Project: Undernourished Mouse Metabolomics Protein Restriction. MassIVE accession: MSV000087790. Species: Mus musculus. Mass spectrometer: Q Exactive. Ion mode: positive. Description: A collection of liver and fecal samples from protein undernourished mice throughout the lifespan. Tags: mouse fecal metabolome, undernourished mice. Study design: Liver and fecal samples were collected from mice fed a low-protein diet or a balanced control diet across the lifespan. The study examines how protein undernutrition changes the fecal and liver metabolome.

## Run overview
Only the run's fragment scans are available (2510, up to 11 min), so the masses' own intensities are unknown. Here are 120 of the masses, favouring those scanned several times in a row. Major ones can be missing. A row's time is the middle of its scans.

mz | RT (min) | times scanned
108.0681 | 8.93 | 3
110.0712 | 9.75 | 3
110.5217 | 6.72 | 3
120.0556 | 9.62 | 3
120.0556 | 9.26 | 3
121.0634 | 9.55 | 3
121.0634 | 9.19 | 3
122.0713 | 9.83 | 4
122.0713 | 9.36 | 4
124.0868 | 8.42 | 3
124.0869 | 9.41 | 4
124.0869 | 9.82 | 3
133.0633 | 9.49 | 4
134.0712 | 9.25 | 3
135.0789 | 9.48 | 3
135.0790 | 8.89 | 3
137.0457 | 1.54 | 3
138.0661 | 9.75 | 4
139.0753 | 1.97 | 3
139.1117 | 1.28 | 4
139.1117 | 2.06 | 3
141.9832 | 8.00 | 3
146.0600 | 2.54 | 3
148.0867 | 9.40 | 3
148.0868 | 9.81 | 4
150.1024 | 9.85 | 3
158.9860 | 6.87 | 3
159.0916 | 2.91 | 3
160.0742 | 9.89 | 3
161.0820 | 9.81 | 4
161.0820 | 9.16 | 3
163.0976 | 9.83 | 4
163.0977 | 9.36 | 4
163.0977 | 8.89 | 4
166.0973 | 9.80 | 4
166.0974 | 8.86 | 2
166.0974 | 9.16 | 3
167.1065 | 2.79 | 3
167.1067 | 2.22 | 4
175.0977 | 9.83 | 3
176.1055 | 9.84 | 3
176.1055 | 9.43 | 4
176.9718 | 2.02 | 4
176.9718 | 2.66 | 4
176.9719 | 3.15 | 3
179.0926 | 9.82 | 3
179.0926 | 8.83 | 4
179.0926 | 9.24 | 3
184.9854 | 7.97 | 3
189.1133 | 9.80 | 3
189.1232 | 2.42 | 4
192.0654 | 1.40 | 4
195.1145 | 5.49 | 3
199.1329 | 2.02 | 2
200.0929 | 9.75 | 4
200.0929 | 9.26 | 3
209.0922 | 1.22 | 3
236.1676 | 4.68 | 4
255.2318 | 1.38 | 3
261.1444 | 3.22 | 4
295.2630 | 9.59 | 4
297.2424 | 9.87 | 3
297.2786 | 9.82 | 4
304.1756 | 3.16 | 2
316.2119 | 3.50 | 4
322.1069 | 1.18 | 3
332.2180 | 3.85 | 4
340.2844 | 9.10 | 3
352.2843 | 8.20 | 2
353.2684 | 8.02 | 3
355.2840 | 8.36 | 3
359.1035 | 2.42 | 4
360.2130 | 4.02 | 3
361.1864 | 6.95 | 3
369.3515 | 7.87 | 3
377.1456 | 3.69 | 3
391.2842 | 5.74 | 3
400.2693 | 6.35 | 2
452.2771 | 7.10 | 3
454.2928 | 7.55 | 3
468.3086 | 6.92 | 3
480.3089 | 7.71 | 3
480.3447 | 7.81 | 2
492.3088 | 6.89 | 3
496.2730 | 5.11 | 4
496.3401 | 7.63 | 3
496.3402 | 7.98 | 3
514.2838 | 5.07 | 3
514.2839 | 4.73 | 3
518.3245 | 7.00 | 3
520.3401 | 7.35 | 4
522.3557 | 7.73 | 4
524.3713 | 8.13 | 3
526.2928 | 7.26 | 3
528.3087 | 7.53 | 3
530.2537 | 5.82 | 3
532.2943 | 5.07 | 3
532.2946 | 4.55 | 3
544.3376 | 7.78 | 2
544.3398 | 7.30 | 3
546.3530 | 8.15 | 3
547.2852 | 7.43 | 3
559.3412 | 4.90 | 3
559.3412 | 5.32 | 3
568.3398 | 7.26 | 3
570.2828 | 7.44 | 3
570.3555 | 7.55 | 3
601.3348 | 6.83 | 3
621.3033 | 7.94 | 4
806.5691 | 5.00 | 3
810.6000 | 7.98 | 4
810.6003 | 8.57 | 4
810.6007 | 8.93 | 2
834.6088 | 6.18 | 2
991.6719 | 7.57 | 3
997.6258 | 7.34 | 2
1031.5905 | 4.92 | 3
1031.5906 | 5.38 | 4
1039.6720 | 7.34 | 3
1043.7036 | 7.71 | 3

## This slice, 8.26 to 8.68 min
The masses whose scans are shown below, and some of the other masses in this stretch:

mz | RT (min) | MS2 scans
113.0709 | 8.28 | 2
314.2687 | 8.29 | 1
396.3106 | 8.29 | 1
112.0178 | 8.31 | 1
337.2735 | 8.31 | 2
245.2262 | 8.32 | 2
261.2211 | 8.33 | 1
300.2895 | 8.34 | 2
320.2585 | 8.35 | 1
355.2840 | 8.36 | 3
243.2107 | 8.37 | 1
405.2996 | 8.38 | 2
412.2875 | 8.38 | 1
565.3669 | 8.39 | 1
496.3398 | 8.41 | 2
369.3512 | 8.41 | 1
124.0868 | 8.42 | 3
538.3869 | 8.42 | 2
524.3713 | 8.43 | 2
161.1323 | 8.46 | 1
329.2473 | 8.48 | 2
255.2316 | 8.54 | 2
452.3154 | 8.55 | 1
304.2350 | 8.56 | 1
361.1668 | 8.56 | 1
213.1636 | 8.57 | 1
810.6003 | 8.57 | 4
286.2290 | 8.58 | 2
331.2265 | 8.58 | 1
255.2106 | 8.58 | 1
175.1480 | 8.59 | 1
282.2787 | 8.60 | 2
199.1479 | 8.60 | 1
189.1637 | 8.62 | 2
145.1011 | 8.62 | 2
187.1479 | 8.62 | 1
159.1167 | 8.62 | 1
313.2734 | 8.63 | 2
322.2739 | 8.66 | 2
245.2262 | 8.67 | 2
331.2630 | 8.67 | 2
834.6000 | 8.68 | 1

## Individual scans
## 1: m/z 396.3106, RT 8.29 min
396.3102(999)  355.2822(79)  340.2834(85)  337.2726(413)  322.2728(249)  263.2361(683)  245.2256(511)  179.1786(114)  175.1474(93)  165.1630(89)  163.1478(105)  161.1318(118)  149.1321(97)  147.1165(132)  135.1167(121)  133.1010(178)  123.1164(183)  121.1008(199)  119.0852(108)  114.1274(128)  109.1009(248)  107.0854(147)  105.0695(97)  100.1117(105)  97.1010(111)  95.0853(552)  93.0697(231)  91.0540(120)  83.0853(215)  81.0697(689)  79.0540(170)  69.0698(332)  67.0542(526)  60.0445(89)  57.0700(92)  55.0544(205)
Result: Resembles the [M+CH3CN+H]+ spectrum of Nephromopsic acid (CCCCCCCCCCCCCC1OC(=O)C(C)C1C(=O)O, m/z 368.2795); the precursor differs by +C2H4. 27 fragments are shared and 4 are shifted. So [M+CH3CN+H]+ of C21H38O4. Reads as C2H4 more (chain two carbons longer, or two methyls). The formula is firmer than the structure.
Assigned peaks: 55.0544 C4H7+ | 57.0700 C4H9+ | 67.0542 C5H7+ | 69.0698 C5H9+ | 79.0540 C6H7+ | 81.0697 C6H9+ | 83.0853 C6H11+ | 91.0540 C7H7+ | 93.0697 C7H9+ | 95.0853 C7H11+ | 97.1010 C7H13+ | 105.0695 C8H9+ | 107.0854 C8H11+ | 109.1009 C8H13+ | 119.0852 C9H11+ | 121.1008 C9H13+ | 123.1164 C9H15+ | 133.1010 C10H13+ | 135.1167 C10H15+ | 147.1165 C11H15+ | 149.1321 C11H17+ | 161.1318 C12H17+ | 163.1478 C12H19+ | 165.1630 C12H21+ | 175.1474 C13H19+ | 179.1786 C13H23+ | 245.2256 C18H29+ | 263.2361 C18H31O+ | 337.2726 C21H37O3+ | 396.3102 C23H42NO4+ (precursor)

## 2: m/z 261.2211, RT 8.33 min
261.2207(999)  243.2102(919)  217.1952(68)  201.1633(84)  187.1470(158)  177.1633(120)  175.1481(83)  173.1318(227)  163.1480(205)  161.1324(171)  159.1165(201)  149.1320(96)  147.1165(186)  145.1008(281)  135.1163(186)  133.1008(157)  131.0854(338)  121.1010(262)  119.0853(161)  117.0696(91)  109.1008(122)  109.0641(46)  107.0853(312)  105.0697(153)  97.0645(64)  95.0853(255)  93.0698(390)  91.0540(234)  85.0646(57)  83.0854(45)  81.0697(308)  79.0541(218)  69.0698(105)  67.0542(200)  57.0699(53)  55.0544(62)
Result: The ion is C18H29O+. Estimated probability 1.00.
Assigned peaks: 55.0544 C4H7+ | 57.0699 C4H9+ | 67.0542 C5H7+ | 69.0698 C5H9+ | 79.0541 C6H7+ | 81.0697 C6H9+ | 83.0854 C6H11+ | 85.0646 C5H9O+ | 91.0540 C7H7+ | 93.0698 C7H9+ | 95.0853 C7H11+ | 97.0645 C6H9O+ | 105.0697 C8H9+ | 107.0853 C8H11+ | 109.0641 C7H9O+ | 109.1008 C8H13+ | 117.0696 C9H9+ | 119.0853 C9H11+ | 121.1010 C9H13+ | 131.0854 C10H11+ | 133.1008 C10H13+ | 135.1163 C10H15+ | 145.1008 C11H13+ | 147.1165 C11H15+ | 149.1320 C11H17+ | 159.1165 C12H15+ | 161.1324 C12H17+ | 163.1480 C12H19+ | 173.1318 C13H17+ | 175.1481 C13H19+ | 177.1633 C13H21+ | 187.1470 C14H19+ | 201.1633 C15H21+ | 217.1952 C16H25+ | 243.2102 C18H27+ | 261.2207 C18H29O+ (precursor)

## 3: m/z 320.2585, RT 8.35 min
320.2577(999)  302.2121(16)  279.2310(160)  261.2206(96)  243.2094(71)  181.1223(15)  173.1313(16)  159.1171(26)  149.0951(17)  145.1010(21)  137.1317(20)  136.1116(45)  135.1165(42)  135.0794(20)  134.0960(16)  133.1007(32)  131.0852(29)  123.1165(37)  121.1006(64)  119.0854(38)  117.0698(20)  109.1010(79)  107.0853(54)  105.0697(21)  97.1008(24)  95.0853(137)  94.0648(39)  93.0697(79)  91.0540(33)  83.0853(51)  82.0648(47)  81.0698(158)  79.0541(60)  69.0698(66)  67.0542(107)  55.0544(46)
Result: Level 3: related to the [M+CH3CN+H]+ ion of Protolichesterinic acid, C=C1C(=O)OC(CCCCCCCCCCCCC)C1C(=O)O, with -CH2O2 (-46.0055 Da). 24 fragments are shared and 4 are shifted. Likely C18H30O2, observed as [M+CH3CN+H]+. Treat the relationship as a lead only.
Assigned peaks: 55.0544 C4H7+ | 67.0542 C5H7+ | 69.0698 C5H9+ | 79.0541 C6H7+ | 81.0698 C6H9+ | 83.0853 C6H11+ | 91.0540 C7H7+ | 93.0697 C7H9+ | 95.0853 C7H11+ | 97.1008 C7H13+ | 105.0697 C8H9+ | 107.0853 C8H11+ | 109.1010 C8H13+ | 117.0698 C9H9+ | 119.0854 C9H11+ | 121.1006 C9H13+ | 131.0852 C10H11+ | 133.1007 C10H13+ | 135.0794 C9H11O+ | 135.1165 C10H15+ | 145.1010 C11H13+ | 149.0951 C10H13O+ | 159.1171 C12H15+ | 173.1313 C13H17+ | 243.2094 C18H27+ | 261.2206 C18H29O+ | 279.2310 C18H31O2+ | 320.2577 C20H34NO2+ (precursor)

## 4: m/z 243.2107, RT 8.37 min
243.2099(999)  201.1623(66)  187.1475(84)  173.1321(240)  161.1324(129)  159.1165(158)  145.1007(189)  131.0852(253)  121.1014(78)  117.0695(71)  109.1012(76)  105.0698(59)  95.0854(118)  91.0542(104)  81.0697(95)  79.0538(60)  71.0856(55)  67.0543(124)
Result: The ion is C18H27+. Estimated probability 1.00.
Assigned peaks: 67.0543 C5H7+ | 71.0856 C5H11+ | 79.0538 C6H7+ | 81.0697 C6H9+ | 91.0542 C7H7+ | 95.0854 C7H11+ | 105.0698 C8H9+ | 109.1012 C8H13+ | 117.0695 C9H9+ | 121.1014 C9H13+ | 131.0852 C10H11+ | 145.1007 C11H13+ | 159.1165 C12H15+ | 161.1324 C12H17+ | 173.1321 C13H17+ | 187.1475 C14H19+ | 243.2099 C18H27+ (precursor)

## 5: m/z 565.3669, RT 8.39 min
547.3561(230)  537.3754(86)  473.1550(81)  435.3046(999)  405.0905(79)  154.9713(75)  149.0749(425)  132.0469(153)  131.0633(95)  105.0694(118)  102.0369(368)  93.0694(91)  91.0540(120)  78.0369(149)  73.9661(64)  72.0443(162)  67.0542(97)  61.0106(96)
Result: C31H53N2O5S+; most likely C31H52N2O5S as [M+H]+. No structure assigned. Estimated probability 0.95.
Chance of each structure for C31H52N2O5S [M+H]+: CCCCCC=CCC=CCC=CCC=CCCCC(=O)SCCNC(=O)CCNC(=O)C(O)C(C)(C)CO (in silico), p=15% | none of these, p=85%
Assigned peaks: 61.0106 C2H5S+ | 67.0542 C5H7+ | 72.0443 C3H6NO+ | 78.0369 C2H8NS+ | 91.0540 C7H7+ | 93.0694 C7H9+ | 102.0369 C4H8NS+ | 105.0694 C8H9+ | 131.0633 C5H11N2S+ | 132.0469 C5H10NOS+ | 149.0749 C5H13N2OS+ | 547.3561 C31H51N2O4S+

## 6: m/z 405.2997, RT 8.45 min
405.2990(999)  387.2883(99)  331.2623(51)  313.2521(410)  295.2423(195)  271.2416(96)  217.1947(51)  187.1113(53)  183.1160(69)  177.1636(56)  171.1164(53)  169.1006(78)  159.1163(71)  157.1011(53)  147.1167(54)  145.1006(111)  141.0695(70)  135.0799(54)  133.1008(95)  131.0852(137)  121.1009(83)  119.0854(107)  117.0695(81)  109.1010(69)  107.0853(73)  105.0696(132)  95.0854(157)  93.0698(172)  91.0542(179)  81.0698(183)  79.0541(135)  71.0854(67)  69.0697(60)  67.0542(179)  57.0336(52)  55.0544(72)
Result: The ion is C25H41O4+. Estimated probability 0.99.
Assigned peaks: 55.0544 C4H7+ | 57.0336 C3H5O+ | 67.0542 C5H7+ | 69.0697 C5H9+ | 71.0854 C5H11+ | 79.0541 C6H7+ | 81.0698 C6H9+ | 91.0542 C7H7+ | 93.0698 C7H9+ | 95.0854 C7H11+ | 105.0696 C8H9+ | 107.0853 C8H11+ | 109.1010 C8H13+ | 117.0695 C9H9+ | 119.0854 C9H11+ | 121.1009 C9H13+ | 131.0852 C10H11+ | 133.1008 C10H13+ | 135.0799 C9H11O+ | 141.0695 C11H9+ | 145.1006 C11H13+ | 147.1167 C11H15+ | 157.1011 C12H13+ | 159.1163 C12H15+ | 169.1006 C13H13+ | 171.1164 C13H15+ | 177.1636 C13H21+ | 183.1160 C14H15+ | 187.1113 C13H15O+ | 217.1947 C16H25+ | 271.2416 C20H31+ | 295.2423 C22H31+ | 313.2521 C22H33O+ | 331.2623 C22H35O2+ | 387.2883 C25H39O3+ | 405.2990 C25H41O4+ (precursor)

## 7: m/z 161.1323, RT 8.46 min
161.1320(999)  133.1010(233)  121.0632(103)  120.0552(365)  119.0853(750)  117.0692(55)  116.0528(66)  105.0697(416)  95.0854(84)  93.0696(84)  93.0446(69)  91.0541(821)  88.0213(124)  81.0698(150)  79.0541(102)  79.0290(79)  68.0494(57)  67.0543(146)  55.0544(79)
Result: The ion is C12H17+. Estimated probability 1.00.
Assigned peaks: 55.0544 C4H7+ | 67.0543 C5H7+ | 79.0541 C6H7+ | 81.0698 C6H9+ | 91.0541 C7H7+ | 93.0696 C7H9+ | 95.0854 C7H11+ | 105.0697 C8H9+ | 117.0692 C9H9+ | 119.0853 C9H11+ | 133.1010 C10H13+ | 161.1320 C12H17+ (precursor)

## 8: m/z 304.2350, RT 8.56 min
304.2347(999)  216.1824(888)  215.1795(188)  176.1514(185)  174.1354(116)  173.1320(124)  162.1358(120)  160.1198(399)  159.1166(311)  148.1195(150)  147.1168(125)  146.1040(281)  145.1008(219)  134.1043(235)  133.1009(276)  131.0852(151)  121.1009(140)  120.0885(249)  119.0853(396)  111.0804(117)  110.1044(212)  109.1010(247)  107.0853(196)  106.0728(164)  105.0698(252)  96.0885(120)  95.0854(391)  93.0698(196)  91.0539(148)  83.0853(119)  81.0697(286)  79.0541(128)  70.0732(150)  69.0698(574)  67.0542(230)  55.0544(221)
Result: Fragments with one fitting formula: 121.1009 C9H13+, 111.0804 C7H11O+, 109.1010 C8H13+, 107.0853 C8H11+, 95.0854 C7H11+, 93.0698 C7H9+, 91.0539 C7H7+, 83.0853 C6H11+, 81.0697 C6H9+, 79.0541 C6H7+, 69.0698 C5H9+, 67.0542 C5H7+, 55.0544 C4H7+. Possible markers: 91.0539 (benzyl or tropylium). No formula scored well. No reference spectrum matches.

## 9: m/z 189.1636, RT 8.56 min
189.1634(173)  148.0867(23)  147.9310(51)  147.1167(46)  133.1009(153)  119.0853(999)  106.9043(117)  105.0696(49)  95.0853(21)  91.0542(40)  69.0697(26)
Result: The ion is C14H21+. Estimated probability 1.00.
Chance of each structure for C14H22O [M+H-H2O]+: C=CC=CC=CC=CC(O)CCCCC (in silico), p=5% | none of these, p=95%
Assigned peaks: 91.0542 C7H7+ | 105.0696 C8H9+ | 119.0853 C9H11+ | 133.1009 C10H13+ | 147.1167 C11H15+ | 189.1634 C14H21+ (precursor)

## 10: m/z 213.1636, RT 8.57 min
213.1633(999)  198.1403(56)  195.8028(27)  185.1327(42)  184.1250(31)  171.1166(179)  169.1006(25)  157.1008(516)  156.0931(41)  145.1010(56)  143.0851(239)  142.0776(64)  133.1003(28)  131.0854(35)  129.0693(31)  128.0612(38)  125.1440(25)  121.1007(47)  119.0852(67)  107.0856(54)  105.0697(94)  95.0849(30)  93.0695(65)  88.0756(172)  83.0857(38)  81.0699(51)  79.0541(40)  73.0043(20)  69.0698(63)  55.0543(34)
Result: The ion is C16H21+. Estimated probability 1.00.
Assigned peaks: 55.0543 C4H7+ | 69.0698 C5H9+ | 79.0541 C6H7+ | 81.0699 C6H9+ | 83.0857 C6H11+ | 93.0695 C7H9+ | 95.0849 C7H11+ | 105.0697 C8H9+ | 107.0856 C8H11+ | 119.0852 C9H11+ | 121.1007 C9H13+ | 129.0693 C10H9+ | 131.0854 C10H11+ | 133.1003 C10H13+ | 142.0776 C11H10+• | 143.0851 C11H11+ | 145.1010 C11H13+ | 157.1008 C12H13+ | 169.1006 C13H13+ | 171.1166 C13H15+ | 185.1327 C14H17+ | 198.1403 C15H18+• | 213.1633 C16H21+ (precursor)

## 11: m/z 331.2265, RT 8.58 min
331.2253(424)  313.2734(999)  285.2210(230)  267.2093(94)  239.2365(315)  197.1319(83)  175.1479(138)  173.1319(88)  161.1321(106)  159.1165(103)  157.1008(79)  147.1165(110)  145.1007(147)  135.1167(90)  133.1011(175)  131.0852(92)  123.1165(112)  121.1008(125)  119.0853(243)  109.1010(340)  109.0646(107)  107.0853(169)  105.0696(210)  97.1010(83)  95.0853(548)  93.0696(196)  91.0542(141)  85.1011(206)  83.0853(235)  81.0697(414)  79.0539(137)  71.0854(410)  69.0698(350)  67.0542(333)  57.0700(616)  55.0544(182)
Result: The ion is C21H31O3+. Estimated probability 1.00.
Chance of each structure: CC(=O)C1(O)CCC2C3CCC4CC(O)CCC4(C)C3C(=O)CC21C as [M+H-H2O]+, p=15% | CC(=O)C1CCC2(O)C3CC=C4CC(O)CCC4(C)C3CC(O)C12C as [M+H-H2O]+, p=5% | CC12CCC(O)CC1CCC1C2C(O)CC2(C)C1CCC2(O)C(=O)CO as [M+H-2H2O]+, p=4% | none of these, p=76%
Assigned peaks: 55.0544 C4H7+ | 57.0700 C4H9+ | 67.0542 C5H7+ | 69.0698 C5H9+ | 71.0854 C5H11+ | 79.0539 C6H7+ | 81.0697 C6H9+ | 83.0853 C6H11+ | 85.1011 C6H13+ | 91.0542 C7H7+ | 93.0696 C7H9+ | 95.0853 C7H11+ | 97.1010 C7H13+ | 105.0696 C8H9+ | 107.0853 C8H11+ | 109.0646 C7H9O+ | 109.1010 C8H13+ | 119.0853 C9H11+ | 121.1008 C9H13+ | 123.1165 C9H15+ | 131.0852 C10H11+ | 133.1011 C10H13+ | 135.1167 C10H15+ | 145.1007 C11H13+ | 147.1165 C11H15+ | 157.1008 C12H13+ | 159.1165 C12H15+ | 161.1321 C12H17+ | 173.1319 C13H17+ | 175.1479 C13H19+ | 197.1319 C15H17+ | 267.2093 C20H27+ | 285.2210 C20H29O+ | 331.2253 C21H31O3+ (precursor)

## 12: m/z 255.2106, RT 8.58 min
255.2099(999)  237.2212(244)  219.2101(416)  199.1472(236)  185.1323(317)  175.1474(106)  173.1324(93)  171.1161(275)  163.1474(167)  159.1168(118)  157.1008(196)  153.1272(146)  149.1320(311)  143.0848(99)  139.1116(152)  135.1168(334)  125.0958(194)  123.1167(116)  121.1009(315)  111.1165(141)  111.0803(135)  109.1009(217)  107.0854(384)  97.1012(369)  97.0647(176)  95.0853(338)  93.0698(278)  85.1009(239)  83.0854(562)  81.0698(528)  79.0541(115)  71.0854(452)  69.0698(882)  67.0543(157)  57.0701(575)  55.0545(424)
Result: Ion formula probably C19H27+. Estimated probability 0.69.
Assigned peaks: 55.0545 C4H7+ | 57.0701 C4H9+ | 67.0543 C5H7+ | 69.0698 C5H9+ | 71.0854 C5H11+ | 79.0541 C6H7+ | 81.0698 C6H9+ | 83.0854 C6H11+ | 85.1009 C6H13+ | 93.0698 C7H9+ | 95.0853 C7H11+ | 97.1012 C7H13+ | 107.0854 C8H11+ | 109.1009 C8H13+ | 111.1165 C8H15+ | 121.1009 C9H13+ | 123.1167 C9H15+ | 135.1168 C10H15+ | 143.0848 C11H11+ | 149.1320 C11H17+ | 157.1008 C12H13+ | 159.1168 C12H15+ | 163.1474 C12H19+ | 171.1161 C13H15+ | 173.1324 C13H17+ | 175.1474 C13H19+ | 185.1323 C14H17+ | 199.1472 C15H19+ | 255.2099 C19H27+ (precursor)

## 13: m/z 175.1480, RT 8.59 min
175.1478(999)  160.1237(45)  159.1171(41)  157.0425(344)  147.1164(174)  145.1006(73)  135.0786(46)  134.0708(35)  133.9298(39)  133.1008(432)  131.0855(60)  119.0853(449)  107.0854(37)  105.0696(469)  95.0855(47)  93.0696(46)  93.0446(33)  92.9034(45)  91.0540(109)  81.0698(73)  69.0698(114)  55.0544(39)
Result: The ion is C13H19+. Estimated probability 1.00.
Chance of each structure for C13H20O [M+H-H2O]+: 2,5,5-trimethyl-1,3,6,7-tetrahydronaphthalen-2-ol, CC1(O)CC=C2C(=CCCC2(C)C)C1, p=12% | CC1=CC2=CC(O)CC(C)(C)C2CC1 (in silico), p=3% | none of these, p=85%
Assigned peaks: 55.0544 C4H7+ | 69.0698 C5H9+ | 81.0698 C6H9+ | 91.0540 C7H7+ | 93.0696 C7H9+ | 95.0855 C7H11+ | 105.0696 C8H9+ | 107.0854 C8H11+ | 119.0853 C9H11+ | 131.0855 C10H11+ | 133.1008 C10H13+ | 145.1006 C11H13+ | 147.1164 C11H15+ | 159.1171 C12H15+ | 175.1478 C13H19+ (precursor)

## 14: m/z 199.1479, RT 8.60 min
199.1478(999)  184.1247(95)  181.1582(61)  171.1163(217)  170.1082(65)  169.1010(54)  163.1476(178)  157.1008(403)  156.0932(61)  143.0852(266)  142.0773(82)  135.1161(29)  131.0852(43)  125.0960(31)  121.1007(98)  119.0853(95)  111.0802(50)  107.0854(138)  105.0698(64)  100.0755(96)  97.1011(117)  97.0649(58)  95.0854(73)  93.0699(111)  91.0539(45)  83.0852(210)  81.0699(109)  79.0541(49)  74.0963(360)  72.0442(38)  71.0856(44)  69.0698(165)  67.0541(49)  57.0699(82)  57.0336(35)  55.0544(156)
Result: The ion is C15H19+. Estimated probability 0.99.
Assigned peaks: 55.0544 C4H7+ | 57.0699 C4H9+ | 67.0541 C5H7+ | 69.0698 C5H9+ | 71.0856 C5H11+ | 79.0541 C6H7+ | 81.0699 C6H9+ | 83.0852 C6H11+ | 91.0539 C7H7+ | 93.0699 C7H9+ | 95.0854 C7H11+ | 97.1011 C7H13+ | 105.0698 C8H9+ | 107.0854 C8H11+ | 119.0853 C9H11+ | 121.1007 C9H13+ | 131.0852 C10H11+ | 135.1161 C10H15+ | 142.0773 C11H10+• | 143.0852 C11H11+ | 156.0932 C12H12+• | 157.1008 C12H13+ | 169.1010 C13H13+ | 170.1082 C13H14+• | 171.1163 C13H15+ | 184.1247 C14H16+• | 199.1478 C15H19+ (precursor)

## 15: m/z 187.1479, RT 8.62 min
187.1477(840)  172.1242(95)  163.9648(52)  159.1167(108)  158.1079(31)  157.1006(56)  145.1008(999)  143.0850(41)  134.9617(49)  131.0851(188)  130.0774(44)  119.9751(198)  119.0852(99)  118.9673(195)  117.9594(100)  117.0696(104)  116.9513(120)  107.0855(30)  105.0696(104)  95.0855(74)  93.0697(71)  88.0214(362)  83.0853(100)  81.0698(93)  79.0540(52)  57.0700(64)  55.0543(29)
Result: Ion formula probably C14H19+. Estimated probability 0.76.
Assigned peaks: 57.0700 C4H9+ | 79.0540 C6H7+ | 81.0698 C6H9+ | 83.0853 C6H11+ | 93.0697 C7H9+ | 95.0855 C7H11+ | 105.0696 C8H9+ | 117.0696 C9H9+ | 119.0852 C9H11+ | 131.0851 C10H11+ | 143.0850 C11H11+ | 145.1008 C11H13+ | 157.1006 C12H13+ | 159.1167 C12H15+ | 187.1477 C14H19+ (precursor)

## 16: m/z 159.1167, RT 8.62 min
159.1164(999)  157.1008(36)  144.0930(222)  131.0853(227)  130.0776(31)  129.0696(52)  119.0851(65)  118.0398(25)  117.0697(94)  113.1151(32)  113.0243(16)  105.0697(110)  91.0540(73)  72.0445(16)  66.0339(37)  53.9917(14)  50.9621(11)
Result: The ion is C12H15+. Possibly formed in the source. Estimated probability 1.00.
Assigned peaks: 91.0540 C7H7+ | 105.0697 C8H9+ | 117.0697 C9H9+ | 119.0851 C9H11+ | 129.0696 C10H9+ | 130.0776 C10H10+• | 131.0853 C10H11+ | 144.0930 C11H12+• | 159.1164 C12H15+ (precursor)

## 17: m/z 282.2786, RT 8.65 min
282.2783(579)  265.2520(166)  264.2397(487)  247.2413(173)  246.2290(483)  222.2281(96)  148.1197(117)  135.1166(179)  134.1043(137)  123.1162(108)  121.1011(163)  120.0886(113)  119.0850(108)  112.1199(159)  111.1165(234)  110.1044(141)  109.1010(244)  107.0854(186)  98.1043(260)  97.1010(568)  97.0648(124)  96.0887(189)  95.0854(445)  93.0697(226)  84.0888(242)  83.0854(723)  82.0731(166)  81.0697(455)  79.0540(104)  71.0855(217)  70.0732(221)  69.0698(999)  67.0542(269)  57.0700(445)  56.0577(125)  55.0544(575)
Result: Ion formula probably C18H36NO+. Estimated probability 0.88.
Assigned peaks: 55.0544 C4H7+ | 57.0700 C4H9+ | 67.0542 C5H7+ | 69.0698 C5H9+ | 71.0855 C5H11+ | 79.0540 C6H7+ | 81.0697 C6H9+ | 83.0854 C6H11+ | 93.0697 C7H9+ | 95.0854 C7H11+ | 97.0648 C6H9O+ | 97.1010 C7H13+ | 107.0854 C8H11+ | 109.1010 C8H13+ | 111.1165 C8H15+ | 119.0850 C9H11+ | 121.1011 C9H13+ | 123.1162 C9H15+ | 135.1166 C10H15+ | 247.2413 C18H31+ | 265.2520 C18H33O+ | 282.2783 C18H36NO+ (precursor)

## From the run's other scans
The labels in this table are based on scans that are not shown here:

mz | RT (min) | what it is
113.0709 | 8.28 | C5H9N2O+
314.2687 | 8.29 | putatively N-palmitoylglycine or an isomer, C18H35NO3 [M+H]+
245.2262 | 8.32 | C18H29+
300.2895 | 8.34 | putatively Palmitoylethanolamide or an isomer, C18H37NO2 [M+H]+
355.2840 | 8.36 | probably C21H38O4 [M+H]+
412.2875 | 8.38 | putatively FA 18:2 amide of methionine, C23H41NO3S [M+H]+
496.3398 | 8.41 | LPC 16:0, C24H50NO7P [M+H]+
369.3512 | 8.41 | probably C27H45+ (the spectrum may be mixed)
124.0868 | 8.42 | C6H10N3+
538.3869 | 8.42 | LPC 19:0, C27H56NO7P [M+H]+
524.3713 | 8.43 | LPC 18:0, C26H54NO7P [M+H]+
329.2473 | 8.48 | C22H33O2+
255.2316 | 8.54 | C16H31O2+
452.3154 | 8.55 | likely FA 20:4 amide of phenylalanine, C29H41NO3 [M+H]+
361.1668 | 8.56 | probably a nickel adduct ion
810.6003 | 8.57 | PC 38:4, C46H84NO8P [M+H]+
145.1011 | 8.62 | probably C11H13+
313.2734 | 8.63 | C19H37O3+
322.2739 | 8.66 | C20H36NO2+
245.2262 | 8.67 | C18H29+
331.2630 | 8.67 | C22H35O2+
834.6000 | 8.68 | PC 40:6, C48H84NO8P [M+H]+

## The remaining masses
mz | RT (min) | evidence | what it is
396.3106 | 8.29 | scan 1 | probably C21H38O4 [M+CH3CN+H]+
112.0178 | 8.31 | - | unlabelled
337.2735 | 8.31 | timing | probably [M+H-H2O]+ of the molecule that gives 355.2840 (C21H38O4)
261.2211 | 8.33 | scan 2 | C18H29O+
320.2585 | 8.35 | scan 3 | probably C18H30O2 [M+CH3CN+H]+
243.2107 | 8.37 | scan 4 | C18H27+
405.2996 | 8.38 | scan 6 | C25H41O4+
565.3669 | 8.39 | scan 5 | probably C31H52N2O5S [M+H]+
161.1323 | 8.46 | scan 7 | C12H17+
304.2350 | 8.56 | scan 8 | unlabelled
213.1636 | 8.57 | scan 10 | C16H21+
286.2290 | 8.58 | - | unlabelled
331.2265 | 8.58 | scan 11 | C21H31O3+
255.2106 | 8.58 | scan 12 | tentatively C19H27+
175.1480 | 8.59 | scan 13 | C13H19+
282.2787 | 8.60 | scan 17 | tentatively C18H36NO+
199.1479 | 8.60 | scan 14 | C15H19+
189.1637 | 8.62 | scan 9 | C14H21+
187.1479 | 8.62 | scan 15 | tentatively C14H19+
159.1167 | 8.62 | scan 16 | C12H15+

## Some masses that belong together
- At 8.36 min, 2 masses probably come from one molecule, C21H38O4: 355.2840 [M+H]+ and 337.2735 [M+H-H2O]+.